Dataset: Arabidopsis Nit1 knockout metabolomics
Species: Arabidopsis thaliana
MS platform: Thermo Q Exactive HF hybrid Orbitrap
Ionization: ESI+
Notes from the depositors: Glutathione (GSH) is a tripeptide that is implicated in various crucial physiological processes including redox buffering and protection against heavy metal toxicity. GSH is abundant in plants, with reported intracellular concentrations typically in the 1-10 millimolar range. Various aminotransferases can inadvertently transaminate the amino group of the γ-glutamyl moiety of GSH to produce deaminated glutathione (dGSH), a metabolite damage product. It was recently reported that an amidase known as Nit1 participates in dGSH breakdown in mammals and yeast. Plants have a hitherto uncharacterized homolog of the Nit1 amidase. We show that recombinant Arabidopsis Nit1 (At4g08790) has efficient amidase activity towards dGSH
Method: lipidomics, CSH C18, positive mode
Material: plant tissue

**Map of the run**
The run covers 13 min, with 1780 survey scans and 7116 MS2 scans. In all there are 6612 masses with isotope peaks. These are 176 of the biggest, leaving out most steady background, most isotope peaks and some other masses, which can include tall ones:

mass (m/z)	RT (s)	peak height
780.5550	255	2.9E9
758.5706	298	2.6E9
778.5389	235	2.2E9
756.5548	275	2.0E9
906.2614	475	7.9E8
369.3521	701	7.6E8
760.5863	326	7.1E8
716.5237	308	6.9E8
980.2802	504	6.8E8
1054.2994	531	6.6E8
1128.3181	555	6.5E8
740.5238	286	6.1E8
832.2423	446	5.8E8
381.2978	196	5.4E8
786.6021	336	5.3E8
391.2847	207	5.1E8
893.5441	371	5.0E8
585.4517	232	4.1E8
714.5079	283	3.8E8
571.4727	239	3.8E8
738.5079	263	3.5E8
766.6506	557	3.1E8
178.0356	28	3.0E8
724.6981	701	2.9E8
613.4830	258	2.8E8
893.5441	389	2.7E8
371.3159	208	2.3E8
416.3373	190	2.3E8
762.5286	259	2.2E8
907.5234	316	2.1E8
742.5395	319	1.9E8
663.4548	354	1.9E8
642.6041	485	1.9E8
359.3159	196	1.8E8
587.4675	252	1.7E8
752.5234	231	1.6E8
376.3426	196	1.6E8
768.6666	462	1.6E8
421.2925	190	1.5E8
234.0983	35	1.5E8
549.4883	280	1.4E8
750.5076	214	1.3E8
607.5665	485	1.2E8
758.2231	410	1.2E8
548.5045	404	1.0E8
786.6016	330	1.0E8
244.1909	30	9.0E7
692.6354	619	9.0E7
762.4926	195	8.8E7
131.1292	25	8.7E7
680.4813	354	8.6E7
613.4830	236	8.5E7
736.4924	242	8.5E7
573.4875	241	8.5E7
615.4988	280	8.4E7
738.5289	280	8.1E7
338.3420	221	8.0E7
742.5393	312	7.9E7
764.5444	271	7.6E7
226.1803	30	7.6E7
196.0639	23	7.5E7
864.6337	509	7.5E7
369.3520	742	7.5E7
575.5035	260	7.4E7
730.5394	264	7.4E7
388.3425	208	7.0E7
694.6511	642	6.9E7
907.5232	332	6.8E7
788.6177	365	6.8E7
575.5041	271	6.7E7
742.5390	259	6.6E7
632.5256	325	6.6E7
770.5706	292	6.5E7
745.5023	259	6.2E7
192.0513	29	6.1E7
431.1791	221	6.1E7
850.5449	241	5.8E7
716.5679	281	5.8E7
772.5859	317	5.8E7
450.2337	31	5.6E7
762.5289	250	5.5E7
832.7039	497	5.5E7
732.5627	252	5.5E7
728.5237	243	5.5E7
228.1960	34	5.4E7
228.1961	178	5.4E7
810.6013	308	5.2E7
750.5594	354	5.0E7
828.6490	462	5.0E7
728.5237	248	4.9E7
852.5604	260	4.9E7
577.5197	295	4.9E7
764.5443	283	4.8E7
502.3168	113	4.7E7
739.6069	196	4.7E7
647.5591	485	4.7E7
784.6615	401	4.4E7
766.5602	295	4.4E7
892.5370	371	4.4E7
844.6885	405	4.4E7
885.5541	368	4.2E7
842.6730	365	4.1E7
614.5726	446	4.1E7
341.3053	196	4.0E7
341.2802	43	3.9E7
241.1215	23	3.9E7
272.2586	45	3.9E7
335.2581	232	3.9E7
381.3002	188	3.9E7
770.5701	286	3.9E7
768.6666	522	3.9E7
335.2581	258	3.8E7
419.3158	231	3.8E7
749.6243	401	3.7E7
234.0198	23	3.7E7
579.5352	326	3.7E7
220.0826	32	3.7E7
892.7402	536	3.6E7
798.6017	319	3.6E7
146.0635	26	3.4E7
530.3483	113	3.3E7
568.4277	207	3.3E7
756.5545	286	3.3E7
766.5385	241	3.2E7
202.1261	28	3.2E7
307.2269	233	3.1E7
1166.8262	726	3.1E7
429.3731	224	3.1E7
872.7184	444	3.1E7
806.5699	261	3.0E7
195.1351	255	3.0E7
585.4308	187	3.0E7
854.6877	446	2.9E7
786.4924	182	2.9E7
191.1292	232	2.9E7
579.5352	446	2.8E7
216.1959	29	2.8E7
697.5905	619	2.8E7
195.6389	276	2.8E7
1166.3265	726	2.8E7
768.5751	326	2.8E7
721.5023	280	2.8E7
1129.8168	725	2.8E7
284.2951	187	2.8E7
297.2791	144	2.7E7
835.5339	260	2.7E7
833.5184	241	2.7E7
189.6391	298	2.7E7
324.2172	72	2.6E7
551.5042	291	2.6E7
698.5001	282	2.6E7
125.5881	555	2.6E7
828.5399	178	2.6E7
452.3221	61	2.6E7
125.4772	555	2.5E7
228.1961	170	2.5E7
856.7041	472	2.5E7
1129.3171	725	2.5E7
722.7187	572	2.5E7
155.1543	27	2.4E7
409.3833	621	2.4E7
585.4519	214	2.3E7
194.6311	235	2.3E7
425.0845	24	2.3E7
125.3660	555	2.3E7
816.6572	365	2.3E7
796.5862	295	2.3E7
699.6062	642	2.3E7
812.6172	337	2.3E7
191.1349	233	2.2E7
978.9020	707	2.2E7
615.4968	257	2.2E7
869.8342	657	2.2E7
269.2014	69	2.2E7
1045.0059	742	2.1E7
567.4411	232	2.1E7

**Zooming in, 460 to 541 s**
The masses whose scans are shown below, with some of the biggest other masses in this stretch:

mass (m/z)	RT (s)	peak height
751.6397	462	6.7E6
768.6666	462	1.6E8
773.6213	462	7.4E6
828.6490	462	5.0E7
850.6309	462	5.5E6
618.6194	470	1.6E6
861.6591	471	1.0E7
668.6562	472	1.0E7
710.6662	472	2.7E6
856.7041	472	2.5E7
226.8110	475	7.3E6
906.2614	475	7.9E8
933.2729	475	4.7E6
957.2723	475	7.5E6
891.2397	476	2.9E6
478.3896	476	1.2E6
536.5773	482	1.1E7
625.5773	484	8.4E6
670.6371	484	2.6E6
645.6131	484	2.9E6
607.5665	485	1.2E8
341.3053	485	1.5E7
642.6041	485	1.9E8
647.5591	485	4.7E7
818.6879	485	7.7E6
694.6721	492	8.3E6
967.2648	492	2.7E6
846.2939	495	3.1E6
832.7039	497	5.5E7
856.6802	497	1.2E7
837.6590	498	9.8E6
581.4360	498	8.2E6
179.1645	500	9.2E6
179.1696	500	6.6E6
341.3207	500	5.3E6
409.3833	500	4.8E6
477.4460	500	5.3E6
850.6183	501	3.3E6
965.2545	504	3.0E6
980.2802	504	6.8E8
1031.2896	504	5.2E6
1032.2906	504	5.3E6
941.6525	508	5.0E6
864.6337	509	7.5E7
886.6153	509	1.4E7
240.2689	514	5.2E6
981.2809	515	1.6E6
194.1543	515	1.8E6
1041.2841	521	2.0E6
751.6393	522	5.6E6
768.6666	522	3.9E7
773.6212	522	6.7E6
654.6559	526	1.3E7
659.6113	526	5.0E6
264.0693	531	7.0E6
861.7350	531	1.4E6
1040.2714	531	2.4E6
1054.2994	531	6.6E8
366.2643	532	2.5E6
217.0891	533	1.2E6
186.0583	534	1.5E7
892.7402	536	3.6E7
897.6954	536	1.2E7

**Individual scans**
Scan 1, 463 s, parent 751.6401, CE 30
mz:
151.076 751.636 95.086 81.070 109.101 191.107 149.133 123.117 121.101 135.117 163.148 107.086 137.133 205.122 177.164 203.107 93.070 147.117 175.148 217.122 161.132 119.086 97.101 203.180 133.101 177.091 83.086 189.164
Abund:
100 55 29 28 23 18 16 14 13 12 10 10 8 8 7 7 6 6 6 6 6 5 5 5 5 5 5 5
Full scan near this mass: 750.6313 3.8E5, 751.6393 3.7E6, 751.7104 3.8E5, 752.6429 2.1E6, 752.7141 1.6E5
Tentative composition C53H83O2+. (p = 0.76). Likely class: Prenol lipids.
Peaks:
- 81.070 = C6H9+
- 83.086 = C6H11+
- 93.070 = C7H9+
- 95.086 = C7H11+
- 97.101 = C7H13+
- 107.086 = C8H11+
- 109.101 = C8H13+
- 119.086 = C9H11+
- 121.101 = C9H13+
- 123.117 = C9H15+
- 133.101 = C10H13+
- 135.117 = C10H15+
- 137.133 = C10H17+
- 147.117 = C11H15+
- 149.133 = C11H17+
- 151.076 = C9H11O2+
- 161.132 = C12H17+
- 163.148 = C12H19+
- 175.148 = C13H19+
- 177.091 = C11H13O2+
- 177.164 = C13H21+
- 189.164 = C14H21+
- 191.107 = C12H15O2+
- 203.107 = C13H15O2+
- 203.180 = C15H23+
- 205.122 = C13H17O2+
- 217.122 = C14H17O2+
- 751.636 = precursor
Ranked candidates for C53H82O2 [M+H]+:
- plastochromanol 8, CC(C)=CCCC(C)=CCCC(C)=CCCC(C)=CCCC(C)=CCCC(C)=CCCC(C)=CCCC(C)=CCCC1(C)CCc2cc(O)c(C)c(C)c2O1 (8%)
- plastoquinol-9, CC(C)=CCCC(C)=CCCC(C)=CCCC(C)=CCCC(C)=CCCC(C)=CCCC(C)=CCCC(C)=CCCC(C)=CCc1cc(O)c(C)c(C)c1O (8%)
- not listed (84%)

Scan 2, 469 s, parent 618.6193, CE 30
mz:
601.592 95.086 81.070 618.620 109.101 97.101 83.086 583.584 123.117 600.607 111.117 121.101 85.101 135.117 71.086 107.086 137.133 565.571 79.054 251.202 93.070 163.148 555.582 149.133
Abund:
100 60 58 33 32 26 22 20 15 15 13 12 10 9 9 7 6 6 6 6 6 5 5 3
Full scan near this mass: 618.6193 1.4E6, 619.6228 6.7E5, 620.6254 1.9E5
Tentative composition C41H80NO2+. (p = 0.87).
Peaks:
- 71.086 = C5H11+
- 79.054 = C6H7+
- 81.070 = C6H9+
- 83.086 = C6H11+
- 85.101 = C6H13+
- 93.070 = C7H9+
- 95.086 = C7H11+
- 97.101 = C7H13+
- 107.086 = C8H11+
- 109.101 = C8H13+
- 111.117 = C8H15+
- 121.101 = C9H13+
- 123.117 = C9H15+
- 135.117 = C10H15+
- 137.133 = C10H17+
- 163.148 = C12H19+
- 251.202 = C16H27O2+
- 565.571 = C41H73+ loss of 2 H2O + NH3
- 600.607 = C41H78NO+ loss of H2O
- 601.592 = C41H77O2+ loss of NH3
- 618.620 = precursor

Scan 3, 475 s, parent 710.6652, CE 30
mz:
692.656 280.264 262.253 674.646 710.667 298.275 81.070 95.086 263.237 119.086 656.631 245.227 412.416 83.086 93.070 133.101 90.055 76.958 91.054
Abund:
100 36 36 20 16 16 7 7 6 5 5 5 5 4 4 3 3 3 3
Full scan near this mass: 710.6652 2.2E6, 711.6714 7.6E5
Likely formula C44H87NO5 ([M+H]+, ion C44H88NO5+). (p = 0.99). Likely class: Sphingolipids.
Peaks:
- 81.070 = C6H9+
- 83.086 = C6H11+
- 95.086 = C7H11+
- 119.086 = C9H11+
- 245.227 = C18H29+
- 262.253 = C18H32N+
- 263.237 = C18H31O+
- 280.264 = C18H34NO+
- 298.275 = C18H36NO2+
- 412.416 = C26H54NO2+
- 674.646 = C44H84NO3+ loss of 2 H2O
- 692.656 = C44H86NO4+ loss of H2O
- 710.667 = precursor

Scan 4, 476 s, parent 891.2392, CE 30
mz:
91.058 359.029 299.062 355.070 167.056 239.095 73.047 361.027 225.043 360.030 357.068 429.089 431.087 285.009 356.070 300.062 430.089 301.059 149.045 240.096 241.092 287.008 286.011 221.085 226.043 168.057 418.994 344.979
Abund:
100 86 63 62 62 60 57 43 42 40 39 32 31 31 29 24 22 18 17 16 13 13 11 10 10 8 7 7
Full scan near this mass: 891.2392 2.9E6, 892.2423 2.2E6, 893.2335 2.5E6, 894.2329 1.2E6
Reads as siloxane background ion. (p = 0.95)

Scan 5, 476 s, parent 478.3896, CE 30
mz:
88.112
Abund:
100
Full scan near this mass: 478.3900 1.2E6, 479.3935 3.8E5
The ion is C29H52NO4+. (p = 0.93).
Peaks:
- 88.112 = C5H14N+

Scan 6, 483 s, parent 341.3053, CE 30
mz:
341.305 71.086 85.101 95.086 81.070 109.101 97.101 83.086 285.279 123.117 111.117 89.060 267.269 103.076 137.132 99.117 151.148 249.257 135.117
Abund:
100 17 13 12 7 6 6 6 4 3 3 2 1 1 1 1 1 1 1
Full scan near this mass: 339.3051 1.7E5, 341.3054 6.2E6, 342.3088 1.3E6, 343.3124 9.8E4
The ion is C21H41O3+. (p = 1.00). Likely class: Glycerolipids. May be an in-source fragment.
Peaks:
- 71.086 = C5H11+
- 81.070 = C6H9+
- 83.086 = C6H11+
- 85.101 = C6H13+
- 95.086 = C7H11+
- 97.101 = C7H13+
- 99.117 = C7H15+
- 103.076 = C5H11O2+
- 109.101 = C8H13+
- 111.117 = C8H15+
- 123.117 = C9H15+
- 137.132 = C10H17+
- 267.269 = C18H35O+ loss of C3H6O2
- 285.279 = C18H37O2+ loss of C3H4O
- 341.305 = precursor

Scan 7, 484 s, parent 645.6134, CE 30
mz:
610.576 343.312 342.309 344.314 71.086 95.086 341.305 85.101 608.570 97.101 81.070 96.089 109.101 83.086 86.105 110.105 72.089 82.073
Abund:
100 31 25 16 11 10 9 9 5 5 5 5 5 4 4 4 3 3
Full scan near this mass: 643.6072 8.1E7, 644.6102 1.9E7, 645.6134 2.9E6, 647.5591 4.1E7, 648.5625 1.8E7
Mass differences fit H2O + NH3 to 610.576. Fragments with one fitting formula: 97.101 C7H13+, 95.086 C7H11+, 85.101 C6H13+, 71.086 C5H11+. Candidate ion formulas, none certain: C38H81N2O5+, score 0.21.

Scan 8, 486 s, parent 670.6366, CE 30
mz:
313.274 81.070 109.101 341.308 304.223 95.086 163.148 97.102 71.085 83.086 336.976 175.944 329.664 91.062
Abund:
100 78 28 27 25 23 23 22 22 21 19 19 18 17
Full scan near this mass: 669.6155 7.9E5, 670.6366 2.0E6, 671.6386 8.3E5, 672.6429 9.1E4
Tentative composition C41H84NO5+. (p = 0.71).
Peaks:
- 71.085 = C5H11+
- 81.070 = C6H9+
- 83.086 = C6H11+
- 95.086 = C7H11+
- 97.102 = C7H13+
- 109.101 = C8H13+
- 163.148 = C12H19+
- 313.274 = C19H37O3+
- 341.308 = C24H39N+•

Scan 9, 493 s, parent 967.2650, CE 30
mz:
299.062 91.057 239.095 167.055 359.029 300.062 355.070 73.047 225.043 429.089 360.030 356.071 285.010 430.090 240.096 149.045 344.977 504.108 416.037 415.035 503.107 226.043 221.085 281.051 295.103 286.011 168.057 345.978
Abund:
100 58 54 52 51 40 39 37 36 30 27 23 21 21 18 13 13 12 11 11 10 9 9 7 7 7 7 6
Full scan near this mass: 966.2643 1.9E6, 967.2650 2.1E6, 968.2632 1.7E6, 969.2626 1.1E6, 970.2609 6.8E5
Reads as siloxane background ion. (p = 0.95)

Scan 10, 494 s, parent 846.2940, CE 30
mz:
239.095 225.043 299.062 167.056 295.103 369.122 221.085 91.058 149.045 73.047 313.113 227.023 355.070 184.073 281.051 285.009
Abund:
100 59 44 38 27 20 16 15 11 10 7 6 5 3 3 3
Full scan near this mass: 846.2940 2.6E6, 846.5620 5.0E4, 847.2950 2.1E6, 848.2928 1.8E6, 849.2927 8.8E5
Reads as siloxane background ion. (p = 0.95)

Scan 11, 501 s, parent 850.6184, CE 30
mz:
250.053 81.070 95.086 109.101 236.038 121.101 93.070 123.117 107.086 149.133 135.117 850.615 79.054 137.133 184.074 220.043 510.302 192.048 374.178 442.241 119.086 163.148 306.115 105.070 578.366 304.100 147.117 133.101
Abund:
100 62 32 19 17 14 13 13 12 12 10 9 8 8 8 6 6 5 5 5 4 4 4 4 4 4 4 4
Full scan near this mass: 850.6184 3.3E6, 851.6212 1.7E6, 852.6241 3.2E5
Fragments with one fitting formula: 149.133 C11H17+, 137.133 C10H17+, 135.117 C10H15+, 123.117 C9H15+, 121.101 C9H13+, 109.101 C8H13+, 107.086 C8H11+, 95.086 C7H11+, 93.070 C7H9+, 81.070 C6H9+, 79.054 C6H7+.

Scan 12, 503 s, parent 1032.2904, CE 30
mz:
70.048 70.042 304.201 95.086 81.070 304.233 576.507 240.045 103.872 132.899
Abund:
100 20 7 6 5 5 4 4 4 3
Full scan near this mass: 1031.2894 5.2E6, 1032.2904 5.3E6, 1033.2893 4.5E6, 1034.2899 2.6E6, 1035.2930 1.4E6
Fragments with one fitting formula: 95.086 C7H11+, 81.070 C6H9+.

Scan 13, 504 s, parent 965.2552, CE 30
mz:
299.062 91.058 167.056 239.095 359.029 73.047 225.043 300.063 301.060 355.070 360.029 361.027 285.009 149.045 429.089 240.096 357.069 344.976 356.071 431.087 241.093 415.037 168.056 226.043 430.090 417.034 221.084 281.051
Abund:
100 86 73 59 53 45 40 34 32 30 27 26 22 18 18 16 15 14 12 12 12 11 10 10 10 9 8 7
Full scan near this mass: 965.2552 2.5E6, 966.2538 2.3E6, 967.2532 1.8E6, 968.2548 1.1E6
Reads as siloxane background ion. (p = 0.95)

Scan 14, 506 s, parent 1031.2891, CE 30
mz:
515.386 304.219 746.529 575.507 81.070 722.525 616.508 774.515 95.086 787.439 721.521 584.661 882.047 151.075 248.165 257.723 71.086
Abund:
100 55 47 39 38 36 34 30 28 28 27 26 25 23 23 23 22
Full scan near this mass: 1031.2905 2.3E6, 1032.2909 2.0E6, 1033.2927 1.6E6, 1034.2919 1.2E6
Fragments with one fitting formula: 95.086 C7H11+, 81.070 C6H9+, 71.086 C5H11+.

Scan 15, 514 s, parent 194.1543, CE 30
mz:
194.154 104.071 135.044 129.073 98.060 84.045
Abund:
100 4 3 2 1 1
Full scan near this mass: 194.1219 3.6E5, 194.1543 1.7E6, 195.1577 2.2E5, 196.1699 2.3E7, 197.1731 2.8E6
Tentative composition C12H20NO+. This spectrum alone may not be enough to confirm it.

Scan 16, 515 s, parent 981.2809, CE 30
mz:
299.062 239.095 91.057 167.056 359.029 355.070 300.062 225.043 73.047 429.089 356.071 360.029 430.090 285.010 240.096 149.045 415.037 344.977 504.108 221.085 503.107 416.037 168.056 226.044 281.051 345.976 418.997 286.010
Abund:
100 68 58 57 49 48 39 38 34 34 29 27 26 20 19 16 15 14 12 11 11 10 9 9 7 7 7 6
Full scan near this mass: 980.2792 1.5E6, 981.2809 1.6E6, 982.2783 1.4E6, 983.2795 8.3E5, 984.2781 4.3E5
Reads as siloxane background ion. (p = 0.95)

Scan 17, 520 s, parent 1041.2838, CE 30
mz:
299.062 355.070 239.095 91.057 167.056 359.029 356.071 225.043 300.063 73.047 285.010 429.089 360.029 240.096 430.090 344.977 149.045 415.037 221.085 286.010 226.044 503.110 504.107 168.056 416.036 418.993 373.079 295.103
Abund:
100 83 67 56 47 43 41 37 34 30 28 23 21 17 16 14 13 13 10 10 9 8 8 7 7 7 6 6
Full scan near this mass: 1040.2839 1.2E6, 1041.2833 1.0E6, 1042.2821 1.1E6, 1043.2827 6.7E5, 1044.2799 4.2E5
Reads as siloxane background ion. (p = 0.95)

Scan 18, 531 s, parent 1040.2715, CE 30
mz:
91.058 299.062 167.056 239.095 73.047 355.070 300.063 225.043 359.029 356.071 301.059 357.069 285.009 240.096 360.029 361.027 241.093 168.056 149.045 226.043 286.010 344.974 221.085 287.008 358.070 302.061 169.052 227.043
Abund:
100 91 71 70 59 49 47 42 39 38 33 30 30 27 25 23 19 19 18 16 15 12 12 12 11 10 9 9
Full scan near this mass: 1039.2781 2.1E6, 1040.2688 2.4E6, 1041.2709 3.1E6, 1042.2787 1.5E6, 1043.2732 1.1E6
Reads as siloxane background ion. (p = 0.95)

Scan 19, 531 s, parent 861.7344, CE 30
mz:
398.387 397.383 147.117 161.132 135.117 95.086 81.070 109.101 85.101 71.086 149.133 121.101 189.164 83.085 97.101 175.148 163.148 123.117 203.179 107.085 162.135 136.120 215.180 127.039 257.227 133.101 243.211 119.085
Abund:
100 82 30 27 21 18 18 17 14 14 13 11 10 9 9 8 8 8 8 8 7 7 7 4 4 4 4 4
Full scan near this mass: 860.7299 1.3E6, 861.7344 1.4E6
Fragments with one fitting formula: 163.148 C12H19+, 161.132 C12H17+, 149.133 C11H17+, 147.117 C11H15+, 135.117 C10H15+, 123.117 C9H15+, 121.101 C9H13+, 109.101 C8H13+, 107.085 C8H11+, 97.101 C7H13+, 95.086 C7H11+, 85.101 C6H13+, 83.085 C6H11+, 81.070 C6H9+, 71.086 C5H11+.

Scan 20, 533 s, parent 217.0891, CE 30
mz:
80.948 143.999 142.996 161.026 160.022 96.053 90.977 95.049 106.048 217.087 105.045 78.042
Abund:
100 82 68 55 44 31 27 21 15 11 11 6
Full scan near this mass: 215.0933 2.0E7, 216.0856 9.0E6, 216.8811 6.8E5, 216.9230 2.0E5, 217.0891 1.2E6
Mass differences fit C4H8 to 161.026. Fragments with one fitting formula: 95.049 C6H7O+.

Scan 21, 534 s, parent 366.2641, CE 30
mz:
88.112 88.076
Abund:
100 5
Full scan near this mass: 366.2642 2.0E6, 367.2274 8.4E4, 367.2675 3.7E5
Tentative composition C21H36NO4+. (p = 0.88).
Peaks:
- 88.076 = C4H10NO+
- 88.112 = C5H14N+

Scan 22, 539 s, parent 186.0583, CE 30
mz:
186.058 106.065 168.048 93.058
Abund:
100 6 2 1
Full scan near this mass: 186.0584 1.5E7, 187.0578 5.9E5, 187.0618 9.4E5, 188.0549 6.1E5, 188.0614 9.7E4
Tentative composition C8H12NO2S+. This spectrum alone may not be enough to confirm it. (p = 0.81).
Peaks:
- 93.058 = C6H7N+•
- 106.065 = C7H8N+ loss of CH4O2S
- 168.048 = C8H10NOS+ loss of H2O
- 186.058 = precursor

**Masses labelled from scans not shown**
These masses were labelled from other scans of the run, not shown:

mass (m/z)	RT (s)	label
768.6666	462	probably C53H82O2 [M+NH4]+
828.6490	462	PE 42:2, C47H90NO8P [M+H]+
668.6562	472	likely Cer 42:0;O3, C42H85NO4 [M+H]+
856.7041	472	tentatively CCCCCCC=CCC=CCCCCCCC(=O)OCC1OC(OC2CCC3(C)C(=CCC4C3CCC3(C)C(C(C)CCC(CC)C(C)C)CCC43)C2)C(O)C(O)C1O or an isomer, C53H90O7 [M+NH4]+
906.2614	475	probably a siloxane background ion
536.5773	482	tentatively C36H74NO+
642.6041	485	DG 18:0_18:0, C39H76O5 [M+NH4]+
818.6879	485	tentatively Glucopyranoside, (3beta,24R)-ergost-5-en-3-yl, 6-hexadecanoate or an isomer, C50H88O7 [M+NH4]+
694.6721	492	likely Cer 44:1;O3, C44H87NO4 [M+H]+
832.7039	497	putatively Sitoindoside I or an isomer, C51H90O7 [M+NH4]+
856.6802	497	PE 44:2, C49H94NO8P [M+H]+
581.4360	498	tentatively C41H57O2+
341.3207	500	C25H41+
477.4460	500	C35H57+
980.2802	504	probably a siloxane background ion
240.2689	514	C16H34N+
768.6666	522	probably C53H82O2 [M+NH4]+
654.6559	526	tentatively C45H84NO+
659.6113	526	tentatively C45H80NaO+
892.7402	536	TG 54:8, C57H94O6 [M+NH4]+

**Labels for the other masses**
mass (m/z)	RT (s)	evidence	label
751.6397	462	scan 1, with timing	probably [M+H]+ of the molecule that gives 768.6666 (C53H82O2)
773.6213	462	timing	probably [M+Na]+ of the molecule that gives 768.6666 (C53H82O2)
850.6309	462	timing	probably [M+Na]+ of the molecule that gives 828.6490 (PE 42:2)
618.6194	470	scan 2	tentatively C41H80NO2+
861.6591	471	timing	probably [M+Na]+ of the molecule that gives 856.7041 (C53H90O7)
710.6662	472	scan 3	probably C44H87NO5 [M+H]+
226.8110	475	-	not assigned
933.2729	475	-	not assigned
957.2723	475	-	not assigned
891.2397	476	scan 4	probably a siloxane background ion
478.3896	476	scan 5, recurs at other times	C29H52NO4+ (perhaps background, or a peak's tail)
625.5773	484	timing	probably [M+H]+ of the molecule that gives 642.6041 (DG 18:0_18:0)
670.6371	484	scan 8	tentatively C41H84NO5+
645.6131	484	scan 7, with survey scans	probably an isotope peak of 642.6041
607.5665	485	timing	probably [M+H-H2O]+ of the molecule that gives 642.6041 (DG 18:0_18:0)
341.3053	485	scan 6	C21H41O3+
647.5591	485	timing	probably [M+Na]+ of the molecule that gives 642.6041 (DG 18:0_18:0)
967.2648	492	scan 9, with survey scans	probably an isotope peak of 966.2642
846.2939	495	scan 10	probably a siloxane background ion
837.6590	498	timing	probably [M+Na]+ of the molecule that gives 832.7039 (putatively Sitoindoside I or an isomer)
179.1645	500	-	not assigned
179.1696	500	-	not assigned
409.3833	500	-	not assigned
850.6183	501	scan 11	not assigned
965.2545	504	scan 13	probably a siloxane background ion
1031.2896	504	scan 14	not assigned
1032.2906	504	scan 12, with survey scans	probably an isotope peak of 1031.2896
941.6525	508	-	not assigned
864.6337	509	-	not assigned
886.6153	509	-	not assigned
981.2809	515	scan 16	probably a siloxane background ion
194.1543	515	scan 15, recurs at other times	tentatively C12H20NO+ (perhaps background, or a peak's tail)
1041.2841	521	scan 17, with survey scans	probably an isotope peak of 1040.2834
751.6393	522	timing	probably [M+H]+ of the molecule that gives 768.6666 (C53H82O2)
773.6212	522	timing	probably [M+Na]+ of the molecule that gives 768.6666 (C53H82O2)
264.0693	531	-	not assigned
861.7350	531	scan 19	not assigned
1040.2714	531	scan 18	probably a siloxane background ion
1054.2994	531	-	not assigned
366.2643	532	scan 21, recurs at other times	tentatively C21H36NO4+ (perhaps background, or a peak's tail)
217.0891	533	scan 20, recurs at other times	not assigned (perhaps background, or a peak's tail)
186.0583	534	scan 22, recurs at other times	tentatively C8H12NO2S+ (perhaps background, or a peak's tail)
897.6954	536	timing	probably [M+Na]+ of the molecule that gives 892.7402 (TG 54:8)

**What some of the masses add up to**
- At 462 s, 2 masses probably come from one molecule, PE 42:2 (C47H90NO8P): 828.6490 [M+H]+ and 850.6309 [M+Na]+.
- At 462 s, 3 masses probably come from one molecule, C53H82O2: 768.6666 [M+NH4]+, 751.6397 [M+H]+ and 773.6213 [M+Na]+.
- At 472 s, 2 masses probably come from one molecule, tentatively CCCCCCC=CCC=CCCCCCCC(=O)OCC1OC(OC2CCC3(C)C(=CCC4C3CCC3(C)C(C(C)CCC(CC)C(C)C)CCC43)C2)C(O)C(O)C1O or an isomer (C53H90O7): 856.7041 [M+NH4]+ and 861.6591 [M+Na]+.
- At 485 s, 4 masses probably come from one molecule, DG 18:0_18:0 (C39H76O5): 642.6041 [M+NH4]+, 625.5773 [M+H]+, 647.5591 [M+Na]+ and 607.5665 [M+H-H2O]+.
- At 497 s, 2 masses probably come from one molecule, putatively Sitoindoside I or an isomer (C51H90O7): 832.7039 [M+NH4]+ and 837.6590 [M+Na]+.
- At 522 s, 3 masses probably come from one molecule, C53H82O2: 768.6666 [M+NH4]+, 751.6393 [M+H]+ and 773.6212 [M+Na]+.
- At 536 s, 2 masses probably come from one molecule, TG 54:8 (C57H94O6): 892.7402 [M+NH4]+ and 897.6954 [M+Na]+.